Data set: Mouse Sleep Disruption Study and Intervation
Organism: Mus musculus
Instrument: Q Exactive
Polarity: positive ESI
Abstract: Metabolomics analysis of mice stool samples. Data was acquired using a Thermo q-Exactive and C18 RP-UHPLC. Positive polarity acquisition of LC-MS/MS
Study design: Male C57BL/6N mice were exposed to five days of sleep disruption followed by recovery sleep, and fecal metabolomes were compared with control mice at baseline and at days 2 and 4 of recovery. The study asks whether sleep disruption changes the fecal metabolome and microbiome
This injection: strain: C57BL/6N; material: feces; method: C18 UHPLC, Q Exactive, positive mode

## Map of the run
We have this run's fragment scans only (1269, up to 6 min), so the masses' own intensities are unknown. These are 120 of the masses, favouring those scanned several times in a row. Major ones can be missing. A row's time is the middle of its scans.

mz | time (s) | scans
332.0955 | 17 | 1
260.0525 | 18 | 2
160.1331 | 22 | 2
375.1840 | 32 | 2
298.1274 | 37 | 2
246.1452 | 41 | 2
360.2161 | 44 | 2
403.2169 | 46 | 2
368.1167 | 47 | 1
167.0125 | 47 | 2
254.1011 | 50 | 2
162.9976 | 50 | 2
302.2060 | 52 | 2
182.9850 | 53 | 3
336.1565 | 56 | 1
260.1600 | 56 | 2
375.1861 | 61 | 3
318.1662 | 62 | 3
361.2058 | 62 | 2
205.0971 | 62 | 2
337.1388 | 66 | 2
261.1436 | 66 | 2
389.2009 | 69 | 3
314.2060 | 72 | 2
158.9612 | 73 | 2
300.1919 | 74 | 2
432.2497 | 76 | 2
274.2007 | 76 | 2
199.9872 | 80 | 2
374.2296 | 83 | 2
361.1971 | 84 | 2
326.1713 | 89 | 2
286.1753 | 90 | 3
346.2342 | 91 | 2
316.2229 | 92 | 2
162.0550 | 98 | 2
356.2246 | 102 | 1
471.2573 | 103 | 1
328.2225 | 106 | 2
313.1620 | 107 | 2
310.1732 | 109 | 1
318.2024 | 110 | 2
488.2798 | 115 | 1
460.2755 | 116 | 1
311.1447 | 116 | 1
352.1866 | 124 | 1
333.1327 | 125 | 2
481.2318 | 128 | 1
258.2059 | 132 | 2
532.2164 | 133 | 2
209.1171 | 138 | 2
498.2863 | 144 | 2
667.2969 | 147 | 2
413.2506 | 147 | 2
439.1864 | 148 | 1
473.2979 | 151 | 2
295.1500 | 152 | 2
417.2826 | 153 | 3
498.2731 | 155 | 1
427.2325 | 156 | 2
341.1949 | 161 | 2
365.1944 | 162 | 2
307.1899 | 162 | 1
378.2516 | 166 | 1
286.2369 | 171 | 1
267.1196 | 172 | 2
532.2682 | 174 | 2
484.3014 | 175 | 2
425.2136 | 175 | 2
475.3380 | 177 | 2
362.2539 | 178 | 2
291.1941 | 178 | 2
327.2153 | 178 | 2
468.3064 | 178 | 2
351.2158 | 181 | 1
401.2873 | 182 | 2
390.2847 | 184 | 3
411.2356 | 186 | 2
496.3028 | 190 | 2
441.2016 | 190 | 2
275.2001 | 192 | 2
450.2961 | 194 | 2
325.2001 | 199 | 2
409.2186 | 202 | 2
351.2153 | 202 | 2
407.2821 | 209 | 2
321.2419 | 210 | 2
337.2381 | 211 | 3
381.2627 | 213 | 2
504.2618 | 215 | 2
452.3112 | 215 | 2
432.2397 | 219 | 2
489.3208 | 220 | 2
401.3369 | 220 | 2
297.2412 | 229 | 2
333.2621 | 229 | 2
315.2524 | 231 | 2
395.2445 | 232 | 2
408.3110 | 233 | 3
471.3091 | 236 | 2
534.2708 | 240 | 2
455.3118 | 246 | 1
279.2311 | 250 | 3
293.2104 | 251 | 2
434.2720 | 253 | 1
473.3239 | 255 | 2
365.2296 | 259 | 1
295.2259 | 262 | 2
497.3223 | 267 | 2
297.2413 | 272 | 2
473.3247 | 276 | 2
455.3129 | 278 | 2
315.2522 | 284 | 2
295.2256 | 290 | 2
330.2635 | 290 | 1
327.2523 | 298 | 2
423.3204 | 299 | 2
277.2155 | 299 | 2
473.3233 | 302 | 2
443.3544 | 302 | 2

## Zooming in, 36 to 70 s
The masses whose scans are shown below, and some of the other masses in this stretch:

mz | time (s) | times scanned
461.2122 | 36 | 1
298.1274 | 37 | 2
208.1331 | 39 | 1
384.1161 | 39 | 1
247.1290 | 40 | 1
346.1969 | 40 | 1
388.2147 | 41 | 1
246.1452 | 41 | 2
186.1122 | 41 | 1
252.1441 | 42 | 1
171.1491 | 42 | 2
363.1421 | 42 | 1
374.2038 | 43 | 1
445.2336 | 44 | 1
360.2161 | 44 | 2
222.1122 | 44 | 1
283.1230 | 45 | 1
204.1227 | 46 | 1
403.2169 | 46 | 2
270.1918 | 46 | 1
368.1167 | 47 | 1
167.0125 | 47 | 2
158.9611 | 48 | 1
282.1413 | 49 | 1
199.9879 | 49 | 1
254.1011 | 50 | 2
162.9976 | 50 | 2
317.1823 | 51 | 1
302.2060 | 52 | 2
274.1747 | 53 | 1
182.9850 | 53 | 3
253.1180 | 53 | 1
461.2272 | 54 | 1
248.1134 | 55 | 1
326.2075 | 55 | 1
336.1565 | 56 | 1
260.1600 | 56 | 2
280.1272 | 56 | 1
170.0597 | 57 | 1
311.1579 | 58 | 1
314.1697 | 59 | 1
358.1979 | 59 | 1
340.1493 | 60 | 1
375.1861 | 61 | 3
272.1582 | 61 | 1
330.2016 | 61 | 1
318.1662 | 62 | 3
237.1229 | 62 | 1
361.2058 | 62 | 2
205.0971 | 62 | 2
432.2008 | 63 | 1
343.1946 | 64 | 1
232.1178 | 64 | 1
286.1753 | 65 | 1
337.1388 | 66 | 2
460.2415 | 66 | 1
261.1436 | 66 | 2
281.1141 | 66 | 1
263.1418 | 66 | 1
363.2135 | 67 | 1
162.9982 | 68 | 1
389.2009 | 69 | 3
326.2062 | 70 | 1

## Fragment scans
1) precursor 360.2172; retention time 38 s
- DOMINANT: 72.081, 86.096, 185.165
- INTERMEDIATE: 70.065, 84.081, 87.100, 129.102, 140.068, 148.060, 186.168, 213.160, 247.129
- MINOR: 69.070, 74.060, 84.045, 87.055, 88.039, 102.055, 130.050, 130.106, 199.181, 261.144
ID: By mass alone: 86.096 C5H12N+, 84.081 C5H10N+, 72.081 C4H10N+, 70.065 C4H8N+. Possible markers: 84.081 (lysine or pipecolate immonium).

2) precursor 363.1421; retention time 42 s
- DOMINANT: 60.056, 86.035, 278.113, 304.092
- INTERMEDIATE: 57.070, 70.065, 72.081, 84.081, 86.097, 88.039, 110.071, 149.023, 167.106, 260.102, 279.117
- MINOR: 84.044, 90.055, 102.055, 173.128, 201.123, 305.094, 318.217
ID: By mass alone: 88.039 C3H6NO2+, 86.097 C5H12N+, 84.081 C5H10N+, 72.081 C4H10N+, 70.065 C4H8N+, 57.070 C4H9+. Possible markers: 86.097 (leucine or isoleucine immonium).

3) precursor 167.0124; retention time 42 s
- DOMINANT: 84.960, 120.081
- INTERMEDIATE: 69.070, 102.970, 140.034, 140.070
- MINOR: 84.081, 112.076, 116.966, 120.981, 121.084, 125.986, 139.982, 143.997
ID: Likely calcium adduct ion: CaC5H7N2O2+. Confidence 0.86.

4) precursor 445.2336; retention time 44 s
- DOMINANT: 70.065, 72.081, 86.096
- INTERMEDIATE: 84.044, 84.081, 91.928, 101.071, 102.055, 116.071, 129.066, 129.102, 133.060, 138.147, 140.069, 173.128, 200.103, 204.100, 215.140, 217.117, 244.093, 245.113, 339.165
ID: Formula candidates: C24H33N2O6+, score 0.20. By mass alone: 116.071 C5H10NO2+, 102.055 C4H8NO2+, 101.071 C4H9N2O+, 86.096 C5H12N+, 84.081 C5H10N+, 84.044 C4H6NO+, 72.081 C4H10N+, 70.065 C4H8N+. Possible markers: 86.096 (leucine or isoleucine immonium), 70.065 (proline immonium).

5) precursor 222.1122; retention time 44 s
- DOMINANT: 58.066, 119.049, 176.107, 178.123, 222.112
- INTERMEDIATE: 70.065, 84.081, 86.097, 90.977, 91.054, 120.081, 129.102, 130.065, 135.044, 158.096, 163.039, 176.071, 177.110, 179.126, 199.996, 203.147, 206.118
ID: Likely formula C12H15NO3 ([M+H]+, ion C12H16NO3+). Confidence 0.75.
Peaks: 222.112: C12H16NO3+ precursor; 178.123: C11H16NO+ (CO2 lost); 176.107: C11H14NO+ (CH2O2 lost); 176.071: C10H10NO2+ (C2H6O lost); 163.039: C9H7O3+ (C3H9N lost); 158.096: C11H12N+ (CH2O2 + H2O lost); 135.044: C8H7O2+ (C4H9NO lost); 130.065: C9H8N+ (C3H8O3 lost); 120.081: C8H10N+ (C4H6O3 lost); 119.049: C8H7O+ (C4H9NO2 lost); 91.054: C7H7+ (C5H9NO3 lost); 86.097: C5H12N+ (C7H4O3 lost); 84.081: C5H10N+ (C7H6O3 lost); 70.065: C4H8N+ (C8H8O3 lost); 58.066: C3H8N+ (C9H8O3 lost)

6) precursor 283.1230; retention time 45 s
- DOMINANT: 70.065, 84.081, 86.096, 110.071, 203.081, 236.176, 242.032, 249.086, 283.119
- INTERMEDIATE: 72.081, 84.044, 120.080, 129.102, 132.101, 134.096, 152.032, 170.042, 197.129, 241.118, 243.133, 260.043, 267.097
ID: Likely metal adduct ion. Confidence 0.54.

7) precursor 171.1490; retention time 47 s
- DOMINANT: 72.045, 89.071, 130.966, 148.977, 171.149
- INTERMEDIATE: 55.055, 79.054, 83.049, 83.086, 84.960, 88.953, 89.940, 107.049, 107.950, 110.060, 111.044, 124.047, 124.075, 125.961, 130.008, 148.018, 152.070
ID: Best ion formula, uncertain: C9H19N2O+. Some main peaks are unassigned, so the spectrum may be mixed.

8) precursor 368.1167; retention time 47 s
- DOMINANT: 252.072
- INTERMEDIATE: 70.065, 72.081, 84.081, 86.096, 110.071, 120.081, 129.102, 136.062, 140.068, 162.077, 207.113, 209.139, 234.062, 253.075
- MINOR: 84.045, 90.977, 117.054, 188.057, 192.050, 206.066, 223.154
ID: Likely formula C14H17N5O7 ([M+H]+, ion C14H18N5O7+). Confidence 0.93. Likely class: Purine nucleosides.
Peaks: 252.072: C9H10N5O4+ (C5H8O3 lost); 207.113: C11H15N2O2+ (C3H3N3O5 lost); 162.077: C7H8N5+; 129.102: C6H13N2O+; 120.081: C8H10N+; 117.054: C5H9O3+; 110.071: C5H8N3+; 86.096: C5H12N+; 84.081: C5H10N+; 72.081: C4H10N+; 70.065: C4H8N+
Structure candidates for C14H17N5O7 [M+H]+, most likely first: O=C(O)CC(Nc1ncnc2c1ncn2C1CC(O)C(CO)O1)C(=O)O (in silico) 0.21; not listed 0.79

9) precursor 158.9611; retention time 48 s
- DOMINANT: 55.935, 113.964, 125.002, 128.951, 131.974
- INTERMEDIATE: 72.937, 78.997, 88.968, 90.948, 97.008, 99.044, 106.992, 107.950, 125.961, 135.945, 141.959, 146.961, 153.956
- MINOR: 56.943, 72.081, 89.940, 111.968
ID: Likely inorganic or metal-containing ion. Confidence 0.80.

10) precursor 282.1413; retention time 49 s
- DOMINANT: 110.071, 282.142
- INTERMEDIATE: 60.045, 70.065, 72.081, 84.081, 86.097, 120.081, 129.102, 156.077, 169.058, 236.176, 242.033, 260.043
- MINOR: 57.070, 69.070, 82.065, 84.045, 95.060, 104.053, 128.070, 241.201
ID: Likely formula C11H21N3O4 ([M+Na]+, ion C11H21N3NaO4+). Confidence 0.92. Likely class: Carboxylic acids and derivatives. This ion alone may not settle the call.
Peaks: 282.142: C11H21N3NaO4+ precursor; 169.058: C5H10N2NaO3+ (C6H11NO lost); 156.077: C6H10N3O2+ (C5H11NaO2 lost); 129.102: C6H13N2O+ (C5H8NNaO3 lost); 128.070: C6H10NO2+ (C5H11N2NaO2 lost); 120.081: C8H10N+; 110.071: C5H8N3+ (C6H13NaO4 lost); 95.060: C5H7N2+ (C6H14NNaO4 lost); 86.097: C5H12N+ (C6H9N2NaO4 lost); 84.081: C5H10N+ (C6H11N2NaO4 lost); 84.045: C4H6NO+ (C7H15N2NaO3 lost); 82.065: C5H8N+; 72.081: C4H10N+; 70.065: C4H8N+; 69.070: C5H9+; 60.045: C2H6NO+; 57.070: C4H9+

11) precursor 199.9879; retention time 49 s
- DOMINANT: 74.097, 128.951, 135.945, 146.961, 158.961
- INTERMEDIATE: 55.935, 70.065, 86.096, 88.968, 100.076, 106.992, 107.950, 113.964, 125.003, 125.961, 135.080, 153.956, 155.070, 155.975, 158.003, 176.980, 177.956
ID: Likely inorganic or metal-containing ion. Confidence 0.80.

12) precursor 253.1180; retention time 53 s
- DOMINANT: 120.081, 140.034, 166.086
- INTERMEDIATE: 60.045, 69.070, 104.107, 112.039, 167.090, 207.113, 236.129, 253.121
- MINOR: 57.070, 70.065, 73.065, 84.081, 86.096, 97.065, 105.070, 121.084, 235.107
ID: Likely formula C12H16N2O4 ([M+H]+, ion C12H17N2O4+). Confidence 0.97. Likely class: Carboxylic acids and derivatives.
Peaks: 207.113: C11H15N2O2+ (CH2O2 lost); 166.086: C9H12NO2+ (C3H5NO2 lost); 140.034: C6H6NO3+ (C6H11NO lost); 120.081: C8H10N+ (C4H7NO4 lost); 112.039: C5H6NO2+ (C7H11NO2 lost); 69.070: C5H9+ (C7H8N2O4 lost); 60.045: C2H6NO+ (C10H11NO3 lost)

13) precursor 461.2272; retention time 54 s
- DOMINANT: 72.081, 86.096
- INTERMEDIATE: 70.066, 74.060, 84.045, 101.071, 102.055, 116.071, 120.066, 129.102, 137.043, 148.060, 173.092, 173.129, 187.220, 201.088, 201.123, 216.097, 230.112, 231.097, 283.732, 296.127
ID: Likely formula C19H32N4O9 ([M+H]+, ion C19H33N4O9+). This scan alone may not settle the call. Confidence 0.72.
Peaks: 296.127: C18H18NO3+; 231.097: C9H15N2O5+; 230.112: C9H16N3O4+; 216.097: C8H14N3O4+; 201.123: C9H17N2O3+; 201.088: C8H13N2O4+; 173.129: C8H17N2O2+; 173.092: C7H13N2O3+; 148.060: C5H10NO4+; 129.102: C6H13N2O+; 120.066: C4H10NO3+; 116.071: C5H10NO2+; 102.055: C4H8NO2+; 101.071: C4H9N2O+; 86.096: C5H12N+; 84.045: C4H6NO+; 74.060: C3H8NO+; 72.081: C4H10N+; 70.066: C4H8N+

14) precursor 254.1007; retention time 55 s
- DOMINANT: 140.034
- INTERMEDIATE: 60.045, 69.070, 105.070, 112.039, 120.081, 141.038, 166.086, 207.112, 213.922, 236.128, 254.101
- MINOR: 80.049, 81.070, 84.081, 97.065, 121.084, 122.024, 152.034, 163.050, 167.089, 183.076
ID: Likely formula C12H15NO5 ([M+H]+, ion C12H16NO5+). Confidence 0.85.
Peaks: 254.101: C12H16NO5+ precursor; 166.086: C9H12NO2+ (C3H4O3 lost); 152.034: C7H6NO3+ (C5H10O2 lost); 140.034: C6H6NO3+ (C6H10O2 lost); 120.081: C8H10N+ (C4H6O5 lost); 112.039: C5H6NO2+ (C7H10O3 lost); 105.070: C8H9+ (C4H7NO5 lost); 84.081: C5H10N+ (C7H6O5 lost); 69.070: C5H9+ (C7H7NO5 lost); 60.045: C2H6NO+ (C10H10O4 lost)

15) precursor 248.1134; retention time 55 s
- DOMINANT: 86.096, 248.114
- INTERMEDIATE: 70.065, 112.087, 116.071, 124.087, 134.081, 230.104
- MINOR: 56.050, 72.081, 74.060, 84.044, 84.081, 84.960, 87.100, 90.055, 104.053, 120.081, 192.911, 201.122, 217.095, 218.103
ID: Best ion formula, uncertain: C11H14N5O2+. This scan alone may not settle the call. Confidence 0.73.
Peaks: 248.114: C11H14N5O2+ precursor; 230.104: C11H12N5O+ (H2O lost); 124.087: C6H10N3+ (C5H4N2O2 lost); 120.081: C8H10N+ (C3H4N4O2 lost); 116.071: C5H10NO2+ (C6H4N4 lost); 112.087: C5H10N3+ (C6H4N2O2 lost); 90.055: C3H8NO2+ (C8H6N4 lost); 84.081: C5H10N+ (C6H4N4O2 lost); 84.044: C4H6NO+ (C7H8N4O lost); 74.060: C3H8NO+ (C8H6N4O lost); 72.081: C4H10N+ (C7H4N4O2 lost); 70.065: C4H8N+ (C7H6N4O2 lost); 56.050: C3H6N+ (C8H8N4O2 lost)

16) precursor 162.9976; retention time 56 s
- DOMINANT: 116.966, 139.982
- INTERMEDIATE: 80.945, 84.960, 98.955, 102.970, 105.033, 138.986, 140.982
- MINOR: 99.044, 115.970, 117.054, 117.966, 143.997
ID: Likely inorganic or metal-containing ion. This scan alone may not settle the call. Confidence 0.72.

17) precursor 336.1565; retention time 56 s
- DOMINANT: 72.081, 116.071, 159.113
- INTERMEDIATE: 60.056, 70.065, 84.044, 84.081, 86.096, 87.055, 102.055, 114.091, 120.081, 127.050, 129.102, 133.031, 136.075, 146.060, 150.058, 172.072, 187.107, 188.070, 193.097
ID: Likely formula C13H25N3O5S ([M+H]+, ion C13H26N3O5S+). This scan alone may not settle the call. Confidence 0.77.
Peaks: 193.097: C10H13N2O2+; 188.070: C11H10NO2+; 187.107: C8H15N2O3+ (C5H11NO2S lost); 172.072: C6H10N3O3+ (C7H16O2S lost); 159.113: C7H15N2O2+ (C6H11NO3S lost); 150.058: C5H12NO2S+ (C8H14N2O3 lost); 146.060: C9H8NO+; 136.075: C8H10NO+; 133.031: C5H9O2S+; 129.102: C6H13N2O+; 127.050: C5H7N2O2+; 120.081: C8H10N+; 116.071: C5H10NO2+; 114.091: C6H12NO+; 102.055: C4H8NO2+; 87.055: C3H7N2O+; 86.096: C5H12N+; 84.081: C5H10N+; 84.044: C4H6NO+; 72.081: C4H10N+; 70.065: C4H8N+
Structure candidates for C13H25N3O5S [M+H]+, most likely first: Ser-Val-Met, CSCCC(NC(=O)C(NC(=O)C(N)CO)C(C)C)C(=O)O 0.44; not listed 0.56

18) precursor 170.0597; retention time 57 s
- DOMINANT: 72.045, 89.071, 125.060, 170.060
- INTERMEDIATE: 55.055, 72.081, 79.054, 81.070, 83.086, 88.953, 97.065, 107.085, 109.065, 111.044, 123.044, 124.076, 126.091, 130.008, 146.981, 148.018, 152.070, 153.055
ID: Best ion formula, uncertain: C11H8NO+. Possibly formed in the source. Some main peaks are unassigned, so the spectrum may be mixed.

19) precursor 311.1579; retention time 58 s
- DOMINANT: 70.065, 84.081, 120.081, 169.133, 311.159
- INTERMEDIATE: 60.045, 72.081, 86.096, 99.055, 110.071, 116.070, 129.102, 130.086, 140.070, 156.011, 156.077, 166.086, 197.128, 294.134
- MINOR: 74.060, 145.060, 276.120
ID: Best ion formula, uncertain: C15H23N2O5+. Confidence 0.74.
Peaks: 311.159: C15H23N2O5+ precursor; 294.134: C15H20NO5+ (NH3 lost); 197.128: C10H17N2O2+ (C5H6O3 lost); 169.133: C9H17N2O+ (C6H6O4 lost); 166.086: C9H12NO2+ (C6H11NO3 lost); 145.060: C5H9N2O3+ (C10H14O2 lost); 140.070: C7H10NO2+ (C8H13NO3 lost); 130.086: C6H12NO2+ (C9H11NO3 lost); 129.102: C6H13N2O+ (C9H10O4 lost); 120.081: C8H10N+ (C7H13NO5 lost); 116.070: C5H10NO2+ (C10H13NO3 lost); 99.055: C4H7N2O+; 86.096: C5H12N+; 84.081: C5H10N+; 74.060: C3H8NO+; 72.081: C4H10N+; 70.065: C4H8N+; 60.045: C2H6NO+

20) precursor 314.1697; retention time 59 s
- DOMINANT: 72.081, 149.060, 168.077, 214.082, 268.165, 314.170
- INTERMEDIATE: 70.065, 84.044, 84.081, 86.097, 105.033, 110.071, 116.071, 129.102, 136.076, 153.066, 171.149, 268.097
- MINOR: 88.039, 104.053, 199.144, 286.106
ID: Best ion formula, uncertain: C14H24N3O5+. This ion alone may not settle the call. Confidence 0.68.
Peaks: 314.170: C14H24N3O5+ precursor; 268.165: C13H22N3O3+ (CH2O2 lost); 214.082: C8H12N3O4+ (C6H12O lost); 171.149: C9H19N2O+ (C5H5NO4 lost); 168.077: C7H10N3O2+ (C7H14O3 lost); 153.066: C7H9N2O2+ (C7H15NO3 lost); 149.060: C9H9O2+ (C5H15N3O3 lost); 136.076: C8H10NO+ (C6H14N2O4 lost); 129.102: C6H13N2O+ (C8H11NO4 lost); 116.071: C5H10NO2+ (C9H14N2O3 lost); 110.071: C5H8N3+; 105.033: C7H5O+; 86.097: C5H12N+; 84.081: C5H10N+; 84.044: C4H6NO+; 72.081: C4H10N+; 70.065: C4H8N+

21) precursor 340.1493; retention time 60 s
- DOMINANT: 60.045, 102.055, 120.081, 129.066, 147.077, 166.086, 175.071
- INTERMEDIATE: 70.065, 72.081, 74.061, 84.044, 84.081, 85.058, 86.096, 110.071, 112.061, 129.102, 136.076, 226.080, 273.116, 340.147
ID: [M+H]+ of C15H21N3O6; a weak lead is Ser-Ser-Phe, NC(CO)C(=O)NC(CO)C(=O)NC(Cc1ccccc1)C(=O)O or something close to it. Confidence 0.61. Likely class: Polypeptides.
Peaks: 340.147: C15H22N3O6+ precursor; 175.071: C6H11N2O4+ (C9H11NO2 lost); 166.086: C9H12NO2+ (C6H10N2O4 lost); 147.077: C5H11N2O3+ (C10H11NO3 lost); 136.076: C8H10NO+; 129.102: C6H13N2O+; 129.066: C5H9N2O2+; 120.081: C8H10N+; 110.071: C5H8N3+; 102.055: C4H8NO2+; 86.096: C5H12N+; 84.081: C5H10N+; 84.044: C4H6NO+; 74.061: C3H8NO+; 72.081: C4H10N+; 70.065: C4H8N+; 60.045: C2H6NO+

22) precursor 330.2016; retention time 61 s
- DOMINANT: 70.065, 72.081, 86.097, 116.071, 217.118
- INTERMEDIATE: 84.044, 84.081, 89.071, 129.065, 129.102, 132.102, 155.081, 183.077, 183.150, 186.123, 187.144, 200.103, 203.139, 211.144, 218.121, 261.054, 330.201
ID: [M+H]+ of C15H27N3O5; a weak lead is Ile-Thr-Pro, CCC(C)C(N)C(=O)NC(C(=O)N1CCCC1C(=O)O)C(C)O or something close to it. Confidence 0.51. Likely class: Carboxylic acids and derivatives.
Peaks: 330.201: C15H28N3O5+ precursor; 217.118: C9H17N2O4+ (C6H11NO lost); 211.144: C11H19N2O2+ (C4H9NO3 lost); 203.139: C9H19N2O3+ (C6H9NO2 lost); 200.103: C8H14N3O3+ (C7H14O2 lost); 187.144: C9H19N2O2+ (C6H9NO3 lost); 186.123: C8H16N3O2+ (C7H12O3 lost); 183.150: C10H19N2O+ (C5H9NO4 lost); 183.077: C8H11N2O3+ (C7H17NO2 lost); 155.081: C7H11N2O2+ (C8H17NO3 lost); 132.102: C6H14NO2+ (C9H14N2O3 lost); 129.102: C6H13N2O+; 129.065: C5H9N2O2+; 116.071: C5H10NO2+; 89.071: C3H9N2O+; 86.097: C5H12N+; 84.081: C5H10N+; 84.044: C4H6NO+; 72.081: C4H10N+; 70.065: C4H8N+
Structure candidates for C15H27N3O5 [M+H]+, most likely first: Ile-Thr-Pro, CCC(C)C(N)C(=O)NC(C(=O)N1CCCC1C(=O)O)C(C)O 0.10; Leu-Thr-Pro, CC(C)CC(N)C(=O)NC(C(=O)N1CCCC1C(=O)O)C(C)O 0.07; not listed 0.83

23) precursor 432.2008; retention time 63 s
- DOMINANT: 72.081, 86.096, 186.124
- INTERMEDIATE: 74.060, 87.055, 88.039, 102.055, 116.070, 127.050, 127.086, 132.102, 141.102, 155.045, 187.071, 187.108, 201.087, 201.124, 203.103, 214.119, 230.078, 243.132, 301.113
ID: By mass alone: 155.045 C6H7N2O3+, 116.070 C5H10NO2+, 102.055 C4H8NO2+, 88.039 C3H6NO2+, 87.055 C3H7N2O+, 86.096 C5H12N+, 74.060 C3H8NO+, 72.081 C4H10N+. Possible markers: 86.096 (leucine or isoleucine immonium).

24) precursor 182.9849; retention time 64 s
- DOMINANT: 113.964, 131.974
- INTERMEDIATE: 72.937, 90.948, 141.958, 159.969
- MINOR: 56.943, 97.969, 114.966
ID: Likely inorganic or metal-containing ion. Confidence 0.80.

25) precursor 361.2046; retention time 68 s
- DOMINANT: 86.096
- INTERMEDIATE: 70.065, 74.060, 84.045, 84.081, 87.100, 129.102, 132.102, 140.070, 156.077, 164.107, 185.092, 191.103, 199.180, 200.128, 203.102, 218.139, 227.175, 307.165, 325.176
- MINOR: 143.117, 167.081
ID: Likely formula C15H28N4O6 ([M+H]+, ion C15H29N4O6+). This scan alone may not settle the call. Confidence 0.84.
Peaks: 227.175: C12H23N2O2+ (C3H6N2O4 lost); 218.139: C10H20NO4+ (C5H9N3O2 lost); 203.102: C8H15N2O4+ (C7H14N2O2 lost); 200.128: C10H18NO3+ (C5H11N3O3 lost); 199.180: C11H23N2O+ (C4H6N2O5 lost); 191.103: C7H15N2O4+ (C8H14N2O2 lost); 185.092: C8H13N2O3+ (C7H16N2O3 lost); 167.081: C8H11N2O2+ (C7H18N2O4 lost); 164.107: C10H14NO+ (C5H15N3O5 lost); 156.077: C6H10N3O2+; 140.070: C7H10NO2+; 132.102: C6H14NO2+; 129.102: C6H13N2O+; 86.096: C5H12N+; 84.081: C5H10N+; 84.045: C4H6NO+; 74.060: C3H8NO+; 70.065: C4H8N+
Structure candidates for C15H28N4O6 [M+H]+, most likely first: Thr-Gln-Leu, CC(C)CC(NC(=O)C(CCC(N)=O)NC(=O)C(N)C(C)O)C(=O)O 0.14; Thr-Gln-Ile, CCC(C)C(NC(=O)C(CCC(N)=O)NC(=O)C(N)C(C)O)C(=O)O 0.08; not listed 0.78

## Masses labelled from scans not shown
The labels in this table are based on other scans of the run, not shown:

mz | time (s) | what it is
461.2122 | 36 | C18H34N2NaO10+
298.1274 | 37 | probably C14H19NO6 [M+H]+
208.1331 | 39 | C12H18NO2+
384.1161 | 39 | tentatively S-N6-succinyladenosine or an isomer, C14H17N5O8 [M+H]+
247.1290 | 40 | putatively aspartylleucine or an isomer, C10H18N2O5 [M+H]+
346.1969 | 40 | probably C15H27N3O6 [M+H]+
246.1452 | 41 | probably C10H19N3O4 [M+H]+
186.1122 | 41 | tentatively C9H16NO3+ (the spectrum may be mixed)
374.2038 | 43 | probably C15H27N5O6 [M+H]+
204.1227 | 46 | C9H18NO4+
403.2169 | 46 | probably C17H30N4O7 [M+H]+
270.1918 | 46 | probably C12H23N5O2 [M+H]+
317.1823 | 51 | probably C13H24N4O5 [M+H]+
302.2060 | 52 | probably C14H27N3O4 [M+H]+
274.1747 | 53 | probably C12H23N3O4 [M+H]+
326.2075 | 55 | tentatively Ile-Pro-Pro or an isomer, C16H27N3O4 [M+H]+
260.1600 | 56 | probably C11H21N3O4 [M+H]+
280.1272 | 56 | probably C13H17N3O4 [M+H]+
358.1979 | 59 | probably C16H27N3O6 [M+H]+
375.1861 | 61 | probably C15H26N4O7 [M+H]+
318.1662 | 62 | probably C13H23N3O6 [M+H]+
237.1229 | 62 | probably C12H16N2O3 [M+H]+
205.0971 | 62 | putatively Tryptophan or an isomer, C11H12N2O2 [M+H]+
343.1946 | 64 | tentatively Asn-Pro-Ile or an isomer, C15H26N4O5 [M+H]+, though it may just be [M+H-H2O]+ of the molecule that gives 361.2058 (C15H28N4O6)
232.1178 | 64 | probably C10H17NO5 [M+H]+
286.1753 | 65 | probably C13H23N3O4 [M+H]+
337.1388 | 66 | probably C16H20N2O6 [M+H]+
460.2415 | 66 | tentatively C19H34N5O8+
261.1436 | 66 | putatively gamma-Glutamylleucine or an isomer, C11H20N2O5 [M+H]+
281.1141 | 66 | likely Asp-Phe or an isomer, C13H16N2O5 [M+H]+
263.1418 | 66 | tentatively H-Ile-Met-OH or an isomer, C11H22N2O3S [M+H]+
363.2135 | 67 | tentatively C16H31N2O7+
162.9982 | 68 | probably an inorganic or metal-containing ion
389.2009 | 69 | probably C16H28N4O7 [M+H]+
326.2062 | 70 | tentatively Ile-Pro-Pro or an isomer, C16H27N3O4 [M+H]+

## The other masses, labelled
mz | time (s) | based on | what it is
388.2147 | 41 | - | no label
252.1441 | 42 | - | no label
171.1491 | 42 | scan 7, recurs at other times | tentatively C9H19N2O+ (the spectrum may be mixed) (perhaps background, or a peak's tail)
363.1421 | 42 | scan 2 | no label
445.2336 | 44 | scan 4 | no label
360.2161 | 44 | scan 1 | no label
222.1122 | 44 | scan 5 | probably C12H15NO3 [M+H]+
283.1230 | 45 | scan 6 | probably a metal adduct ion
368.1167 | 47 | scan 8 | probably C14H17N5O7 [M+H]+
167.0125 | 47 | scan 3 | probably a calcium adduct ion
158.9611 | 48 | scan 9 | probably an inorganic or metal-containing ion
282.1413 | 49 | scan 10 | probably C11H21N3O4 [M+Na]+
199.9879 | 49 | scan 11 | probably an inorganic or metal-containing ion
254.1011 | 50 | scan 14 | probably C12H15NO5 [M+H]+
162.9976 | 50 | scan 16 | probably an inorganic or metal-containing ion
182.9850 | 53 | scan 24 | probably an inorganic or metal-containing ion
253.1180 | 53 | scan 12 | probably C12H16N2O4 [M+H]+
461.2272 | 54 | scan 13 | probably C19H32N4O9 [M+H]+
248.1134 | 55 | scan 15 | tentatively C11H14N5O2+
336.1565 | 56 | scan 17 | probably C13H25N3O5S [M+H]+
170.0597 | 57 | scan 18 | tentatively C11H8NO+ (the spectrum may be mixed)
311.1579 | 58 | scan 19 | tentatively C15H23N2O5+
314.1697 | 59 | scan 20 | tentatively C14H24N3O5+
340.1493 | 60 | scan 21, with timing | tentatively Ser-Ser-Phe or an isomer, C15H21N3O6 [M+H]+, though it may just be [M+Na]+ of the molecule that gives 318.1662 (C13H23N3O6)
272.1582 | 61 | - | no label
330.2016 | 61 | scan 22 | tentatively Ile-Thr-Pro or an isomer, C15H27N3O5 [M+H]+
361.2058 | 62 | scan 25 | probably C15H28N4O6 [M+H]+
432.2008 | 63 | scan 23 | no label